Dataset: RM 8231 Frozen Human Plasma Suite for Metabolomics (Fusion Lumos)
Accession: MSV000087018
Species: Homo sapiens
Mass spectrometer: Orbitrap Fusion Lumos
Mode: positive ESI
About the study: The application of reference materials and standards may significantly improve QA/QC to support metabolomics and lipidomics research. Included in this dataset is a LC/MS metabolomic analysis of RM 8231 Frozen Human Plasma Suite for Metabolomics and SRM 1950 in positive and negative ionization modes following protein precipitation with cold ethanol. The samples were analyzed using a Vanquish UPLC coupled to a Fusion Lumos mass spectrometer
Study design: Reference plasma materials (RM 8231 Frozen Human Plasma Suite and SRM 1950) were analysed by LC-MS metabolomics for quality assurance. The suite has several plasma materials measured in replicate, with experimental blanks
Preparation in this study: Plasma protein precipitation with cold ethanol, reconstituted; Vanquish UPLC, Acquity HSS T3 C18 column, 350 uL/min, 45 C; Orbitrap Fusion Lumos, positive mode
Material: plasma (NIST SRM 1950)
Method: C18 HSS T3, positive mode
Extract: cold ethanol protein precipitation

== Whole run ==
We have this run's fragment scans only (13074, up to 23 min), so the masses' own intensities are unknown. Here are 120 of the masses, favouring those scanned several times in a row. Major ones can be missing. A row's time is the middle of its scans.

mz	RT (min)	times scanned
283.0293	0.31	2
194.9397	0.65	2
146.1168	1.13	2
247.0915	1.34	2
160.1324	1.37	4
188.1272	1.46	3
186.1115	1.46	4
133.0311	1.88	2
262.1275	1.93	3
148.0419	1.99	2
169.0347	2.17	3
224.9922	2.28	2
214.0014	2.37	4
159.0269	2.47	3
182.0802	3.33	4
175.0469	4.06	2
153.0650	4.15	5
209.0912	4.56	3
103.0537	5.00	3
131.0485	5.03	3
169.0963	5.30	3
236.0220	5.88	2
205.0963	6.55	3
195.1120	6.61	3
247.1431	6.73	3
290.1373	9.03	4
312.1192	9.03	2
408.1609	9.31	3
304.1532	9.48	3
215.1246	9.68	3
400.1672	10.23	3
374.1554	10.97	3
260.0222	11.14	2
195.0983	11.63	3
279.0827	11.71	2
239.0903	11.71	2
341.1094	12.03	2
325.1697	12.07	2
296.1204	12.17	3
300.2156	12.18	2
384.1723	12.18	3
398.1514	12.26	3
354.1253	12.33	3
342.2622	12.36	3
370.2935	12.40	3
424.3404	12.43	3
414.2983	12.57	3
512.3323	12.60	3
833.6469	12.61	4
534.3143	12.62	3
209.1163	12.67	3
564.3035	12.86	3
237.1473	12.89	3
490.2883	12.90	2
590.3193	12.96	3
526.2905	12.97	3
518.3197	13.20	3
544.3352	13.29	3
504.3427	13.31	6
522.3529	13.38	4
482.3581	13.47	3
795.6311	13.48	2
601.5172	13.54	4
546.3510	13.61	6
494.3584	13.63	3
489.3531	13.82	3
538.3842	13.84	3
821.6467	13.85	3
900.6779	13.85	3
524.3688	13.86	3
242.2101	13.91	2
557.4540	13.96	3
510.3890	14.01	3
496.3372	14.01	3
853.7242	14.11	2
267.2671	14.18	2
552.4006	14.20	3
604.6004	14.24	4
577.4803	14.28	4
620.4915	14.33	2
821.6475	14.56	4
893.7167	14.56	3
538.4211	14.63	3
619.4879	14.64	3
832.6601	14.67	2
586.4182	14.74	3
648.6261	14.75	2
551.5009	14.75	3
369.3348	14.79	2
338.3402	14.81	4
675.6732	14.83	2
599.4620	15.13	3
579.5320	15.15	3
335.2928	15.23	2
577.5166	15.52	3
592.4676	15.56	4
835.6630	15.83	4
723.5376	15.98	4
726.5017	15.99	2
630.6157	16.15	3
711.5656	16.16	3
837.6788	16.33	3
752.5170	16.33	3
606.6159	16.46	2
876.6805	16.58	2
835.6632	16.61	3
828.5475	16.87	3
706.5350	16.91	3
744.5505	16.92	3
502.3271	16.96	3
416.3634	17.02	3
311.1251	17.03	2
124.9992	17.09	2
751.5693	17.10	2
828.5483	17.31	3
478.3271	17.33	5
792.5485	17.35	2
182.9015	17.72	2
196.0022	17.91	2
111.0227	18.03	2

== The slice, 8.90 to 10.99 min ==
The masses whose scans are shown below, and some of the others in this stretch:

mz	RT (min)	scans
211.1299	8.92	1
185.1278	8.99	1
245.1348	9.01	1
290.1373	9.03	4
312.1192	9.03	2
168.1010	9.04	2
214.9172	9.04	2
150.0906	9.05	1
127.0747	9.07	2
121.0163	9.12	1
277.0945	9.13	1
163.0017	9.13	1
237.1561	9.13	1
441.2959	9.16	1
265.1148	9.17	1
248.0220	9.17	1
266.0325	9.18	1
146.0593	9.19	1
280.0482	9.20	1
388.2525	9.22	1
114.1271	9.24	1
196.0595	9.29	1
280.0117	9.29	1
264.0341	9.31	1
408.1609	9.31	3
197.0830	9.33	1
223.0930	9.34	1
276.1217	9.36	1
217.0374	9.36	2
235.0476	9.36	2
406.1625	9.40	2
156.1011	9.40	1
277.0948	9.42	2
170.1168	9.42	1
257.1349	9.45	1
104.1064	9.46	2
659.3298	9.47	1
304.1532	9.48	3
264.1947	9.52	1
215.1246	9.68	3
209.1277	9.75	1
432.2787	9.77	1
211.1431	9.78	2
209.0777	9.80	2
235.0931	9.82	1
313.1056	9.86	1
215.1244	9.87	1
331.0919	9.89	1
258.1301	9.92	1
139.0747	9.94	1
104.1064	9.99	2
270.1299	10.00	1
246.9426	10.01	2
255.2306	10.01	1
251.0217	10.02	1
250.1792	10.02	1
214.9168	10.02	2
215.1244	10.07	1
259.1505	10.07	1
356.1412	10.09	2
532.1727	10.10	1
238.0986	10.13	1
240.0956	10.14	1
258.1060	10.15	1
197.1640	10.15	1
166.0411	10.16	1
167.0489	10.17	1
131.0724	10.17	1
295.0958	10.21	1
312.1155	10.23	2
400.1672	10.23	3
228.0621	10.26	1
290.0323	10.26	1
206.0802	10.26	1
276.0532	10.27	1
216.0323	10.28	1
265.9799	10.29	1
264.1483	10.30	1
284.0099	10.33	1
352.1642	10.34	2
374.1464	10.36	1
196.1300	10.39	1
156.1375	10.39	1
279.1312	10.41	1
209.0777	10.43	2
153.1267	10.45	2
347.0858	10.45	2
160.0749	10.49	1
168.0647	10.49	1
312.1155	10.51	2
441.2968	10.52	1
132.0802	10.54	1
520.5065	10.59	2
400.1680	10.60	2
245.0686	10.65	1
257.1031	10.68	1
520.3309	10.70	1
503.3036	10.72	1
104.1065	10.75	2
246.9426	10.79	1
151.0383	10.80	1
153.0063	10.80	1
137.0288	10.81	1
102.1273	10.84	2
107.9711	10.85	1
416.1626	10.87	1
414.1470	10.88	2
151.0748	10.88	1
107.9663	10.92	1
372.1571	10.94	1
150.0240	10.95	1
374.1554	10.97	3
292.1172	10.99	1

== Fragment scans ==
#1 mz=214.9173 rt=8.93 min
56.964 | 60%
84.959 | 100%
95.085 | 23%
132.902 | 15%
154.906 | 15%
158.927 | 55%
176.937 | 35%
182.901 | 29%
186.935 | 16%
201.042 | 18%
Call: Reads as inorganic or metal-containing ion. This scan alone may not settle the call. Estimated probability 0.75.

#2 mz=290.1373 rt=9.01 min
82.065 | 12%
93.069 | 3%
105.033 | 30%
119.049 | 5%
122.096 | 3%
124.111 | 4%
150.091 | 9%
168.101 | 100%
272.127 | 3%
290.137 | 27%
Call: Neutral formula C16H19NO4 ([M+H]+); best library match Benzoylecgonine, SMILES CN1C2CCC1C(C(=O)O)C(OC(=O)c1ccccc1)C2.
Peak assignments:
- m/z 290.137 C16H20NO4+ (precursor)
- m/z 272.127 C16H18NO3+ (loss of H2O)
- m/z 168.101 C9H14NO2+ (*C1CC2CCC(C1C(=O)O)N2C)
- m/z 150.091 C9H12NO+
- m/z 124.111 C8H14N+
- m/z 122.096 C8H12N+
- m/z 119.049 C8H7O+
- m/z 105.033 C7H5O+ benzoyl
- m/z 93.069 C7H9+
- m/z 82.065 C5H8N+

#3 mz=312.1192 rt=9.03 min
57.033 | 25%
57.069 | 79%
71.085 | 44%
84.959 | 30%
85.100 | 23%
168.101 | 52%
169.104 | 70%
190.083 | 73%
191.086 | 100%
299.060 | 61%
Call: Appears at about the same time as scan 2, and together they fit one molecule, C16H19NO4, as [M+H]+ there and [M+Na]+ here. So this ion is probably C16H19NNaO4+.
Peak assignments:
- m/z 190.083 C9H13NNaO2+
- m/z 168.101 C9H14NO2+
- m/z 85.100 C6H13+
- m/z 71.085 C5H11+
- m/z 57.069 C4H9+
- m/z 57.033 C3H5O+

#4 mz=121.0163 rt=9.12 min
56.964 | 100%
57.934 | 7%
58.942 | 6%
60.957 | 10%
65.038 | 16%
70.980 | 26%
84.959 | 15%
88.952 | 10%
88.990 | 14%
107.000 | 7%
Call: Likely calcium adduct ion: CaC2H9O3+. Estimated probability 0.84.

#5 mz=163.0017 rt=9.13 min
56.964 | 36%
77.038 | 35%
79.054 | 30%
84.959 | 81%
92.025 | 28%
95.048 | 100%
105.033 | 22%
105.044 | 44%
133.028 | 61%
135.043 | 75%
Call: Likely calcium adduct ion: CaC2H7N2O4+. Estimated probability 0.62.

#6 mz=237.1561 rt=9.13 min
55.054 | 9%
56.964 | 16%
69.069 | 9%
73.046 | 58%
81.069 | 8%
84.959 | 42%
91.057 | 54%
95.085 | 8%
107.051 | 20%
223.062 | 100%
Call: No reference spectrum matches. No confident formula. Small ions: 95.085 C7H11+, 81.069 C6H9+, 69.069 C5H9+, 55.054 C4H7+.

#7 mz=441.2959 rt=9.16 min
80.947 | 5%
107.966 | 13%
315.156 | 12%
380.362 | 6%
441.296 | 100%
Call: Tentative composition C26H42NaO4+.

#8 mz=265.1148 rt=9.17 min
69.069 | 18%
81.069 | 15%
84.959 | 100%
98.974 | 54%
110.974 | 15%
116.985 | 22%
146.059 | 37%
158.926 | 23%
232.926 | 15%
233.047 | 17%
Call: Tentative composition C11H18N2NaO4+. Another ion of the same compound would help confirm this. Much of the strong signal is not assigned to this ion.

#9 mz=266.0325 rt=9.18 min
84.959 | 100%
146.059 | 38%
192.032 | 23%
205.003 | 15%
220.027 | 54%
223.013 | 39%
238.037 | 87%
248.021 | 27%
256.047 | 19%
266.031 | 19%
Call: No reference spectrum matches. No confident formula. Losses from the precursor: H2O to 248.021, CO to 238.037, CH2O2 to 220.027, C2H2O3 to 192.032.

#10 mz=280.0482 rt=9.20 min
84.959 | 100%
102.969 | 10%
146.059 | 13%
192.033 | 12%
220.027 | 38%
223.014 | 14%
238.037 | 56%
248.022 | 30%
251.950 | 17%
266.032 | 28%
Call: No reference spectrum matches. No confident formula. Losses from the precursor: CH4O to 248.022, C2H2O to 238.037, C2H4O2 to 220.027.

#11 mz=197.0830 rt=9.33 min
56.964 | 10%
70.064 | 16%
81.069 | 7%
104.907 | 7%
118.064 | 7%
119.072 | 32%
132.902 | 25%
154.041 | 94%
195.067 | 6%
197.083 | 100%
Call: [M+H]+ of C10H13ClN2; best candidate, uncertain: 1-(3-Chlorophenyl)piperazine, Clc1cccc(N2CCNCC2)c1. This spectrum alone may not be enough to confirm it. Estimated probability 0.55.
Chance of each structure for C10H13ClN2 [M+H]+:
- 1-(3-Chlorophenyl)piperazine, Clc1cccc(N2CCNCC2)c1 0.55
- none of these 0.45
Peak assignments:
- m/z 197.083 C10H14ClN2+ (precursor)
- m/z 154.041 C8H9ClN+ (loss of C2H5N)
- m/z 119.072 C8H9N+•
- m/z 118.064 C8H8N+ (loss of C2H6ClN)
- m/z 81.069 C6H9+
- m/z 70.064 C4H8N+

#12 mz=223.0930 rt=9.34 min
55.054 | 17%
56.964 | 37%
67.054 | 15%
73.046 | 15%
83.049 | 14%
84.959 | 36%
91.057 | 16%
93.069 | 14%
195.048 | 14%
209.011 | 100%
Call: Tentative composition C10H16NaO4+. Much of the strong signal is not assigned to this ion.

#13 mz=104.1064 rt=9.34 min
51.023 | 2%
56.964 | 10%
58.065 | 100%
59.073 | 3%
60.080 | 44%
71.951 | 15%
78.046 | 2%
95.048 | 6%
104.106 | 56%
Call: [M]+ of C5H14NO; a weak lead is Choline, C[N+](C)(C)CCO or something close to it. Estimated probability 0.61.
Chance of each structure for C5H14NO [M]+:
- Choline, C[N+](C)(C)CCO 0.45
- none of these 0.55
Peak assignments:
- m/z 104.106 C5H14NO+ (precursor)
- m/z 60.080 C3H10N+ (loss of C2H4O)
- m/z 58.065 C3H8N+ (loss of C2H6O)

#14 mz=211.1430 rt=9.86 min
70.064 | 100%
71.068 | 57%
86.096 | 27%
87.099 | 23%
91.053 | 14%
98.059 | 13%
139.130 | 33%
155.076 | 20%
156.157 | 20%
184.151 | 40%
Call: [M+H]+ of C11H18N2O2; probably Cyclo(proline-leucine), CC(C)CC1NC(=O)C2CCCN2C1=O or a near isomer. Much of the strong signal is not assigned to this ion.

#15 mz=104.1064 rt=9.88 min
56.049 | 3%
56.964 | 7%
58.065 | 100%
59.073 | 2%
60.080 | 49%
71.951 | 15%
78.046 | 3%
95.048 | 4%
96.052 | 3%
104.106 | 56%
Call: [M]+ of C5H14NO; a weak lead is Choline, C[N+](C)(C)CCO or something close to it. Estimated probability 0.61.
Chance of each structure for C5H14NO [M]+:
- Choline, C[N+](C)(C)CCO 0.45
- none of these 0.55
Peak assignments:
- m/z 104.106 C5H14NO+ (precursor)
- m/z 60.080 C3H10N+ (loss of C2H4O)
- m/z 58.065 C3H8N+ (loss of C2H6O)

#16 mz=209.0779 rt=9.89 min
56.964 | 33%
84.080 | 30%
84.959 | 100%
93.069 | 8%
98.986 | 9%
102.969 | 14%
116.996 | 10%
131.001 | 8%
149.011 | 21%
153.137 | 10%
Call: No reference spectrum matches. No confident formula. Small ions: 93.069 C7H9+.

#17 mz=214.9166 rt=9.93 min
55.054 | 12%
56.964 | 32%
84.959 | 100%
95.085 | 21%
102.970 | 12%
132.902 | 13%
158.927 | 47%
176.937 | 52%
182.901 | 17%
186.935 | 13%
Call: Reads as inorganic or metal-containing ion. Estimated probability 0.80.

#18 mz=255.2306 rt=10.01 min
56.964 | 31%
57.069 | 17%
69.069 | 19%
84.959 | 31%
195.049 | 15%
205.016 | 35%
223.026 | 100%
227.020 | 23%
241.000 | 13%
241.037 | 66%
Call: Ion C16H31O2+, likely [M+H]+ of C16H30O2; structure open. Much of the strong signal is not assigned to this ion.

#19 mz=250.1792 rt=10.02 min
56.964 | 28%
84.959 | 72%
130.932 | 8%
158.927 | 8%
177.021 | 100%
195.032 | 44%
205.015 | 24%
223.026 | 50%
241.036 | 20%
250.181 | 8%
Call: Tentative composition C15H24NO2+. Much of the strong signal is not assigned to this ion.

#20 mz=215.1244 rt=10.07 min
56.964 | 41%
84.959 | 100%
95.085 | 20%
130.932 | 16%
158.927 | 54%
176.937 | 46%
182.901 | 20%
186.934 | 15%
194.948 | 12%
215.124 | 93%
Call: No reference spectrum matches. No confident formula.

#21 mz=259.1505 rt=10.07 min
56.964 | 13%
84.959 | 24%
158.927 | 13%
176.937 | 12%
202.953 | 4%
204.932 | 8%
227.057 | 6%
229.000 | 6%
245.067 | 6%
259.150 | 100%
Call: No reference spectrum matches. No confident formula.

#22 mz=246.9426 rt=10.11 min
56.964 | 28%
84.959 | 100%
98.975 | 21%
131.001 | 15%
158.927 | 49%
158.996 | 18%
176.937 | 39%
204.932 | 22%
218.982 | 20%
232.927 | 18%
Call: Reads as inorganic or metal-containing ion. Estimated probability 0.80.

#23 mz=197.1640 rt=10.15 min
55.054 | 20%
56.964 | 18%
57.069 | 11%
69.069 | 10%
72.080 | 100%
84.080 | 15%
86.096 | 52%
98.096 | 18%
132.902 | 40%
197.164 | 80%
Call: Tentative composition C11H21N2O+. This spectrum alone may not be enough to confirm it. Estimated probability 0.84.
Peak assignments:
- m/z 197.164 C11H21N2O+ (precursor)
- m/z 98.096 C6H12N+ (loss of C5H9NO)
- m/z 86.096 C5H12N+
- m/z 84.080 C5H10N+
- m/z 72.080 C4H10N+
- m/z 69.069 C5H9+
- m/z 57.069 C4H9+
- m/z 55.054 C4H7+

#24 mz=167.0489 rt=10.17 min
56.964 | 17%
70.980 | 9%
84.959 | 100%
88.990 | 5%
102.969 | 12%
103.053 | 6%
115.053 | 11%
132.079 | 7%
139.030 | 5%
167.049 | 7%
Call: Ion formula C12H7O+; adduct and structure open. Possibly formed in the source. Much of the strong signal is not assigned to this ion.

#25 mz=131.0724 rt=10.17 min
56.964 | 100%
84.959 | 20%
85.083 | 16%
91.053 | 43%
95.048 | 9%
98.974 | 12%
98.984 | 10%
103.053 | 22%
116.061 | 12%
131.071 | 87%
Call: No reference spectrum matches. No confident formula. Small ions: 103.053 C8H7+, 91.053 C7H7+.

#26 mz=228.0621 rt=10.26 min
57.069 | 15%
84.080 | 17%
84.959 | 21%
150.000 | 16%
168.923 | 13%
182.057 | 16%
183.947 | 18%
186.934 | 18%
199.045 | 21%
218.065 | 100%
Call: Ion formula C11H11NNaO3+; adduct and structure open. Another ion of the same compound would help confirm this.

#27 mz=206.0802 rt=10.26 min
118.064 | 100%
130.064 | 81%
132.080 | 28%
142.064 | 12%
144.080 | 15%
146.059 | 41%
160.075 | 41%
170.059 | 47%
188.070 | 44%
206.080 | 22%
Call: [M+H]+, C11H11NO3, O=C(O)C(O)Cc1c[nH]c2ccccc12, Indolelactic acid [level 2] Stereochemistry is not determined.
Peak assignments:
- m/z 206.080 C11H12NO3+ (precursor)
- m/z 188.070 C11H10NO2+ (loss of H2O)
- m/z 170.059 C11H8NO+ (loss of 2 H2O)
- m/z 160.075 C10H10NO+ (loss of CH2O2)
- m/z 146.059 C9H8NO+ (loss of C2H4O2)
- m/z 144.080 C10H10N+ (loss of CH2O3)
- m/z 142.064 C10H8N+ (loss of CH2O2 + H2O)
- m/z 132.080 C9H10N+ (*Cc1c[nH]c2ccccc12)
- m/z 130.064 C9H8N+ indolylmethyl (quinolinium)
- m/z 118.064 C8H8N+ (*c1c[nH]c2ccccc12)

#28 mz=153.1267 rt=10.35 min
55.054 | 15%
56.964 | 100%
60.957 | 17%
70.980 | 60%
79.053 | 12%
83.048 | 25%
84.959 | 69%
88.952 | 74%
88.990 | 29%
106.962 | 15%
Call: Ion C10H17O+, likely [M+H]+ of C10H16O; structure open. Much of the strong signal is not assigned to this ion.

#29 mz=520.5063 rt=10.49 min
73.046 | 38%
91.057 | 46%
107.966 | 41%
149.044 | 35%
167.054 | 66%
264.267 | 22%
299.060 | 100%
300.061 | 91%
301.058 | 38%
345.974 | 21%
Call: Tentative composition C34H66NO2+. This scan alone may not settle the call. Much of the strong signal is not assigned to this ion.

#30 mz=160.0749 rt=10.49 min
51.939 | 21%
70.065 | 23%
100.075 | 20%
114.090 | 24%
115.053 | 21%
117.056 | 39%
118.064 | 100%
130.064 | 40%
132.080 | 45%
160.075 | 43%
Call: [M+H]+ of C10H9NO; a weak lead is Indole-3-acetaldehyde, O=CCc1c[nH]c2ccccc12 or something close to it. Estimated probability 0.69. Class: Indoles and derivatives.
Chance of each structure for C10H9NO [M+H]+:
- Indole-3-acetaldehyde, O=CCc1c[nH]c2ccccc12 0.18
- none of these 0.82
Peak assignments:
- m/z 160.075 C10H10NO+ (precursor)
- m/z 132.080 C9H10N+ (loss of CO)
- m/z 130.064 C9H8N+ (loss of CH2O)
- m/z 118.064 C8H8N+ (loss of C2H2O)
- m/z 117.056 C8H7N+•
- m/z 115.053 C9H7+ (loss of CH3NO)

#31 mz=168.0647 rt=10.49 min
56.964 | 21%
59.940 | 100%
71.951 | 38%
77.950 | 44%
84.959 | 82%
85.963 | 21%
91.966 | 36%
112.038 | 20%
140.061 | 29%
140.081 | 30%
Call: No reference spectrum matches. No confident formula. Small ions: 112.038 C5H6NO2+.

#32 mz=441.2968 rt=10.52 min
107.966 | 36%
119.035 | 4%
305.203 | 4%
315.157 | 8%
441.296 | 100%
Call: Tentative composition C26H42NaO4+. This scan alone may not settle the call.

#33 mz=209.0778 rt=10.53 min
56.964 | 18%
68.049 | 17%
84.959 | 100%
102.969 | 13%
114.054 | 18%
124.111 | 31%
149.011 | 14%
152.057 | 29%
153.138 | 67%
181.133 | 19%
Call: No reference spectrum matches. No confident formula. Small ions: 114.054 C5H8NO2+, 68.049 C4H6N+.

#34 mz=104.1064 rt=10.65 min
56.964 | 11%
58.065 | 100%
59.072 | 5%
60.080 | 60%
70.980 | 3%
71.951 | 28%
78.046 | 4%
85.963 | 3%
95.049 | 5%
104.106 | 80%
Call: [M]+ of C5H14NO; a weak lead is Choline, C[N+](C)(C)CCO or something close to it. Estimated probability 0.60.
Chance of each structure for C5H14NO [M]+:
- Choline, C[N+](C)(C)CCO 0.45
- none of these 0.55
Peak assignments:
- m/z 104.106 C5H14NO+ (precursor)
- m/z 60.080 C3H10N+ (loss of C2H4O)
- m/z 58.065 C3H8N+ (loss of C2H6O)

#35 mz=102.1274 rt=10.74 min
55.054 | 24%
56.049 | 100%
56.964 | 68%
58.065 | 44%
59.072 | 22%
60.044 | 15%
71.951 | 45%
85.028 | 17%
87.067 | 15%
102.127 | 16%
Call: Tentative composition C6H16N+.

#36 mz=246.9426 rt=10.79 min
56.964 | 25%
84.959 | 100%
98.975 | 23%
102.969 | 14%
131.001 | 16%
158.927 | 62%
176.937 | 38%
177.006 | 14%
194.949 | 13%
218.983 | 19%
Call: Reads as inorganic or metal-containing ion. Estimated probability 0.80.

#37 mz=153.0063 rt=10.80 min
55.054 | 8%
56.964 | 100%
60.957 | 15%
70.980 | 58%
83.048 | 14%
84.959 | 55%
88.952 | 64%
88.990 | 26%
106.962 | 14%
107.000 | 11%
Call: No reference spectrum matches. No confident formula. Losses from the precursor: CH2O2 to 107.000, CH2O2 + H2O to 88.990.

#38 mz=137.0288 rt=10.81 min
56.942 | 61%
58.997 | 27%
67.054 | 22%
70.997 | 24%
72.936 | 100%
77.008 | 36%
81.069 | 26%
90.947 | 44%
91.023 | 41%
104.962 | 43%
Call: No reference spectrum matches. No confident formula. Losses from the precursor: CH2O2 to 91.023, C2H4O2 to 77.008.

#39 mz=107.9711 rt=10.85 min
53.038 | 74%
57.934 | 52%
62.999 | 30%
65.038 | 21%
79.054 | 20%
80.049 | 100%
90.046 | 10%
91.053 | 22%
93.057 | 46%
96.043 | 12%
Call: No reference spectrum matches. No confident formula.

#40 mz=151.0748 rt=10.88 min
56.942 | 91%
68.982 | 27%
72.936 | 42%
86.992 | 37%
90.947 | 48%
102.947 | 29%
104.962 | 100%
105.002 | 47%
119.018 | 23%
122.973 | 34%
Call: Tentative composition C9H11O2+. This spectrum alone may not be enough to confirm it. Much of the strong signal is not assigned to this ion.

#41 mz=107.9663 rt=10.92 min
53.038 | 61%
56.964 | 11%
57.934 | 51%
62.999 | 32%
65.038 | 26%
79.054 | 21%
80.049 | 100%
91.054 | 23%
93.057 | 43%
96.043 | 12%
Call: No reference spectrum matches. No confident formula.

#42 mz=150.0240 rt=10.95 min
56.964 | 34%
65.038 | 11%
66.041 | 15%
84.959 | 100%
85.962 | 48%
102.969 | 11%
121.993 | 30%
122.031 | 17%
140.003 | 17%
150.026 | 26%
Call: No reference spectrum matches. No confident formula. Losses from the precursor: C2H4 to 121.993.

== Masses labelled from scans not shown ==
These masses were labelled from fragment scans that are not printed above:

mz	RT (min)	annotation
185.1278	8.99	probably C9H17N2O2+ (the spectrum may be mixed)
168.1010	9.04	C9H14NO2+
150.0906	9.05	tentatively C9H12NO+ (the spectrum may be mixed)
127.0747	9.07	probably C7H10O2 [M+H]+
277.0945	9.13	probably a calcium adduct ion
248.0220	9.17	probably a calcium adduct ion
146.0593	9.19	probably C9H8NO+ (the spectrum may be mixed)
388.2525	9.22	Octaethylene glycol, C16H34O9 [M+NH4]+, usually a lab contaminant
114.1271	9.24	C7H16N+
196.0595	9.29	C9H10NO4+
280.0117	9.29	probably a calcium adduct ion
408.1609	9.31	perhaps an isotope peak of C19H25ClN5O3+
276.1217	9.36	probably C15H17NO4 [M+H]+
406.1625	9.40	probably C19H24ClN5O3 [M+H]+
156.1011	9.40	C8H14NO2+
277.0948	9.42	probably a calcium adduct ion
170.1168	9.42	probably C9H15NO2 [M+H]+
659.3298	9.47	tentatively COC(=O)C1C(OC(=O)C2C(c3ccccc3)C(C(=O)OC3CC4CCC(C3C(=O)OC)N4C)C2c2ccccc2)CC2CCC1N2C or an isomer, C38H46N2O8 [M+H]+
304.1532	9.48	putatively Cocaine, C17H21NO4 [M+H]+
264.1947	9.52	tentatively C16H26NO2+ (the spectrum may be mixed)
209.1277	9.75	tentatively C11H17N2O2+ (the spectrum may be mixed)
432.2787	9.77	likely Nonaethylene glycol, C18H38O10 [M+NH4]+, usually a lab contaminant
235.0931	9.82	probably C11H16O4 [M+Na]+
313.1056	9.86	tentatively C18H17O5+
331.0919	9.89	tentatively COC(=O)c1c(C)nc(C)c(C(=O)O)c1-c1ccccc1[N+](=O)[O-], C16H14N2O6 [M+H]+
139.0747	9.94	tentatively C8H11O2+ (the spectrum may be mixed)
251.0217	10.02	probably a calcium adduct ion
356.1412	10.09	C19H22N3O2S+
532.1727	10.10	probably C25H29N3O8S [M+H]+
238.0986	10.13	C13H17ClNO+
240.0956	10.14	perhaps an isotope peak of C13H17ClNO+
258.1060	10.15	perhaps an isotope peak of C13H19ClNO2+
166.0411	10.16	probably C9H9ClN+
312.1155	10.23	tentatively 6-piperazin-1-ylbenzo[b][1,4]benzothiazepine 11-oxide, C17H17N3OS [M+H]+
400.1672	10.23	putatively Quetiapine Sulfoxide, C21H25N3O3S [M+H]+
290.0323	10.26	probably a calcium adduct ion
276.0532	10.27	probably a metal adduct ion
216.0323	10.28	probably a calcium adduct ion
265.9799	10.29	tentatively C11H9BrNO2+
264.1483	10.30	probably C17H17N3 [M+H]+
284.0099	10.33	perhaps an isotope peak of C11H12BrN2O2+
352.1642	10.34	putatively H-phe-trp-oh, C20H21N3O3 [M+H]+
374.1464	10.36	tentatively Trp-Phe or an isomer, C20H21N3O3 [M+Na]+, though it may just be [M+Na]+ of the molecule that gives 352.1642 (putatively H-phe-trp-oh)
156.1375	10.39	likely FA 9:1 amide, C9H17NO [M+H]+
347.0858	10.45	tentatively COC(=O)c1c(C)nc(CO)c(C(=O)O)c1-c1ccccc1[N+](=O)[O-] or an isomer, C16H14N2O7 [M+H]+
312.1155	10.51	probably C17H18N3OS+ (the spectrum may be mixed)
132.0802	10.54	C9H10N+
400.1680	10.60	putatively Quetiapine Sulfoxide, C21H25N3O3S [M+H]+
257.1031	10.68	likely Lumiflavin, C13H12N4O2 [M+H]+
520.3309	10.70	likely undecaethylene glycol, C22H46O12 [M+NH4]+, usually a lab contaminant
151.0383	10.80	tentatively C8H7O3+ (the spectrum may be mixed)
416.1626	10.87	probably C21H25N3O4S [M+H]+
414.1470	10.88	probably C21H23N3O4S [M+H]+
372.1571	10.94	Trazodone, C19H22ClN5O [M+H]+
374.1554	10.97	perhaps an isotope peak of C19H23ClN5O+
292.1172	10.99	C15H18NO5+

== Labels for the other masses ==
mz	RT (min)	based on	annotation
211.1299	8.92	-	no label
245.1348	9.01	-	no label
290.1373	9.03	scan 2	putatively Benzoylecgonine, C16H19NO4 [M+H]+
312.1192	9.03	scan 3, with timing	probably [M+Na]+ of the molecule that gives 290.1373 (putatively Benzoylecgonine)
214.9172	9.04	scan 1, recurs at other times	probably an inorganic or metal-containing ion (perhaps background, or a peak's tail)
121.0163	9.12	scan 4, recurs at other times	probably a calcium adduct ion (perhaps background, or a peak's tail)
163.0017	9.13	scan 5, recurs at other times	probably a calcium adduct ion (perhaps background, or a peak's tail)
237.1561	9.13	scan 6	no label
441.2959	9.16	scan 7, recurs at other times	tentatively C26H42NaO4+ (perhaps background, or a peak's tail)
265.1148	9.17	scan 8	tentatively C11H18N2NaO4+ (the spectrum may be mixed)
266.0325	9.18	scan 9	no label
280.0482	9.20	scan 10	no label
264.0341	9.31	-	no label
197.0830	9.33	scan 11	tentatively 1-(3-Chlorophenyl)piperazine, C10H13ClN2 [M+H]+
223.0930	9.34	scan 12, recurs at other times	tentatively C10H16NaO4+ (the spectrum may be mixed) (perhaps background, or a peak's tail)
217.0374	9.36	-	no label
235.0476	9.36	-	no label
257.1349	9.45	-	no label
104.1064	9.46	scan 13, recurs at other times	tentatively Choline or an isomer, C5H14NO [M]+ (perhaps background, or a peak's tail)
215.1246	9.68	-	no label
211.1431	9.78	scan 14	likely Cyclo(proline-leucine) or an isomer, C11H18N2O2 [M+H]+ (the spectrum may be mixed)
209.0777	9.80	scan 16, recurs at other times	no label (perhaps background, or a peak's tail)
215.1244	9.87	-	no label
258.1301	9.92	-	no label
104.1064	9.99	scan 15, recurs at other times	tentatively Choline or an isomer, C5H14NO [M]+ (perhaps background, or a peak's tail)
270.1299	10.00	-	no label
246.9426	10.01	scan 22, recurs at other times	probably an inorganic or metal-containing ion (perhaps background, or a peak's tail)
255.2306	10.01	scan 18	probably C16H30O2 [M+H]+ (the spectrum may be mixed)
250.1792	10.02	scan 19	tentatively C15H24NO2+ (the spectrum may be mixed)
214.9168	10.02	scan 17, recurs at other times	probably an inorganic or metal-containing ion (perhaps background, or a peak's tail)
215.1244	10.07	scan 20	no label
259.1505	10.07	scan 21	no label
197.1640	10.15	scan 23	tentatively C11H21N2O+
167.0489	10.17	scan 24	probably C12H7O+ (the spectrum may be mixed)
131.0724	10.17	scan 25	no label
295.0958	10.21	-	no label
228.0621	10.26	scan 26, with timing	probably [M+Na]+ of the molecule that gives 206.0802 (putatively Indolelactic acid)
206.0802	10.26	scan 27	putatively Indolelactic acid, C11H11NO3 [M+H]+
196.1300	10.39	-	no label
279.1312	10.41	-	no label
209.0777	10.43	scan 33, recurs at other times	no label (perhaps background, or a peak's tail)
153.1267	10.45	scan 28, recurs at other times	probably C10H16O [M+H]+ (the spectrum may be mixed) (perhaps background, or a peak's tail)
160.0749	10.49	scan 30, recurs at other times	tentatively Indole-3-acetaldehyde or an isomer, C10H9NO [M+H]+ (perhaps background, or a peak's tail)
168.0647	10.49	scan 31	no label
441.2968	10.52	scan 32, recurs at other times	tentatively C26H42NaO4+ (perhaps background, or a peak's tail)
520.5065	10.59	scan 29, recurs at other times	tentatively C34H66NO2+ (the spectrum may be mixed) (perhaps background, or a peak's tail)
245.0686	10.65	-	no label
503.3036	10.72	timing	probably [M+H]+ of the molecule that gives 520.3309 (likely undecaethylene glycol), usually a lab contaminant
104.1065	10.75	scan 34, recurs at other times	tentatively Choline or an isomer, C5H14NO [M]+ (perhaps background, or a peak's tail)
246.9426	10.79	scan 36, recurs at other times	probably an inorganic or metal-containing ion (perhaps background, or a peak's tail)
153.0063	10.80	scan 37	no label
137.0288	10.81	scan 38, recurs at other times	no label (perhaps background, or a peak's tail)
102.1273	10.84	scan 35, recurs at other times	tentatively C6H16N+ (perhaps background, or a peak's tail)
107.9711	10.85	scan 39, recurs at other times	no label (perhaps background, or a peak's tail)
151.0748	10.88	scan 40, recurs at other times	tentatively C9H11O2+ (the spectrum may be mixed) (perhaps background, or a peak's tail)
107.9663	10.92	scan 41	no label
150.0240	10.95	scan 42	no label

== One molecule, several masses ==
- At 9.03 min, 2 masses probably come from one molecule, putatively Benzoylecgonine (C16H19NO4): 290.1373 [M+H]+ and 312.1192 [M+Na]+.
- At 10.26 min, 2 masses probably come from one molecule, putatively Indolelactic acid (C11H11NO3): 206.0802 [M+H]+ and 228.0621 [M+Na]+.
- At 10.70 min, 2 masses probably come from one molecule, likely undecaethylene glycol (C22H46O12), usually a lab contaminant: 520.3309 [M+NH4]+ and 503.3036 [M+H]+.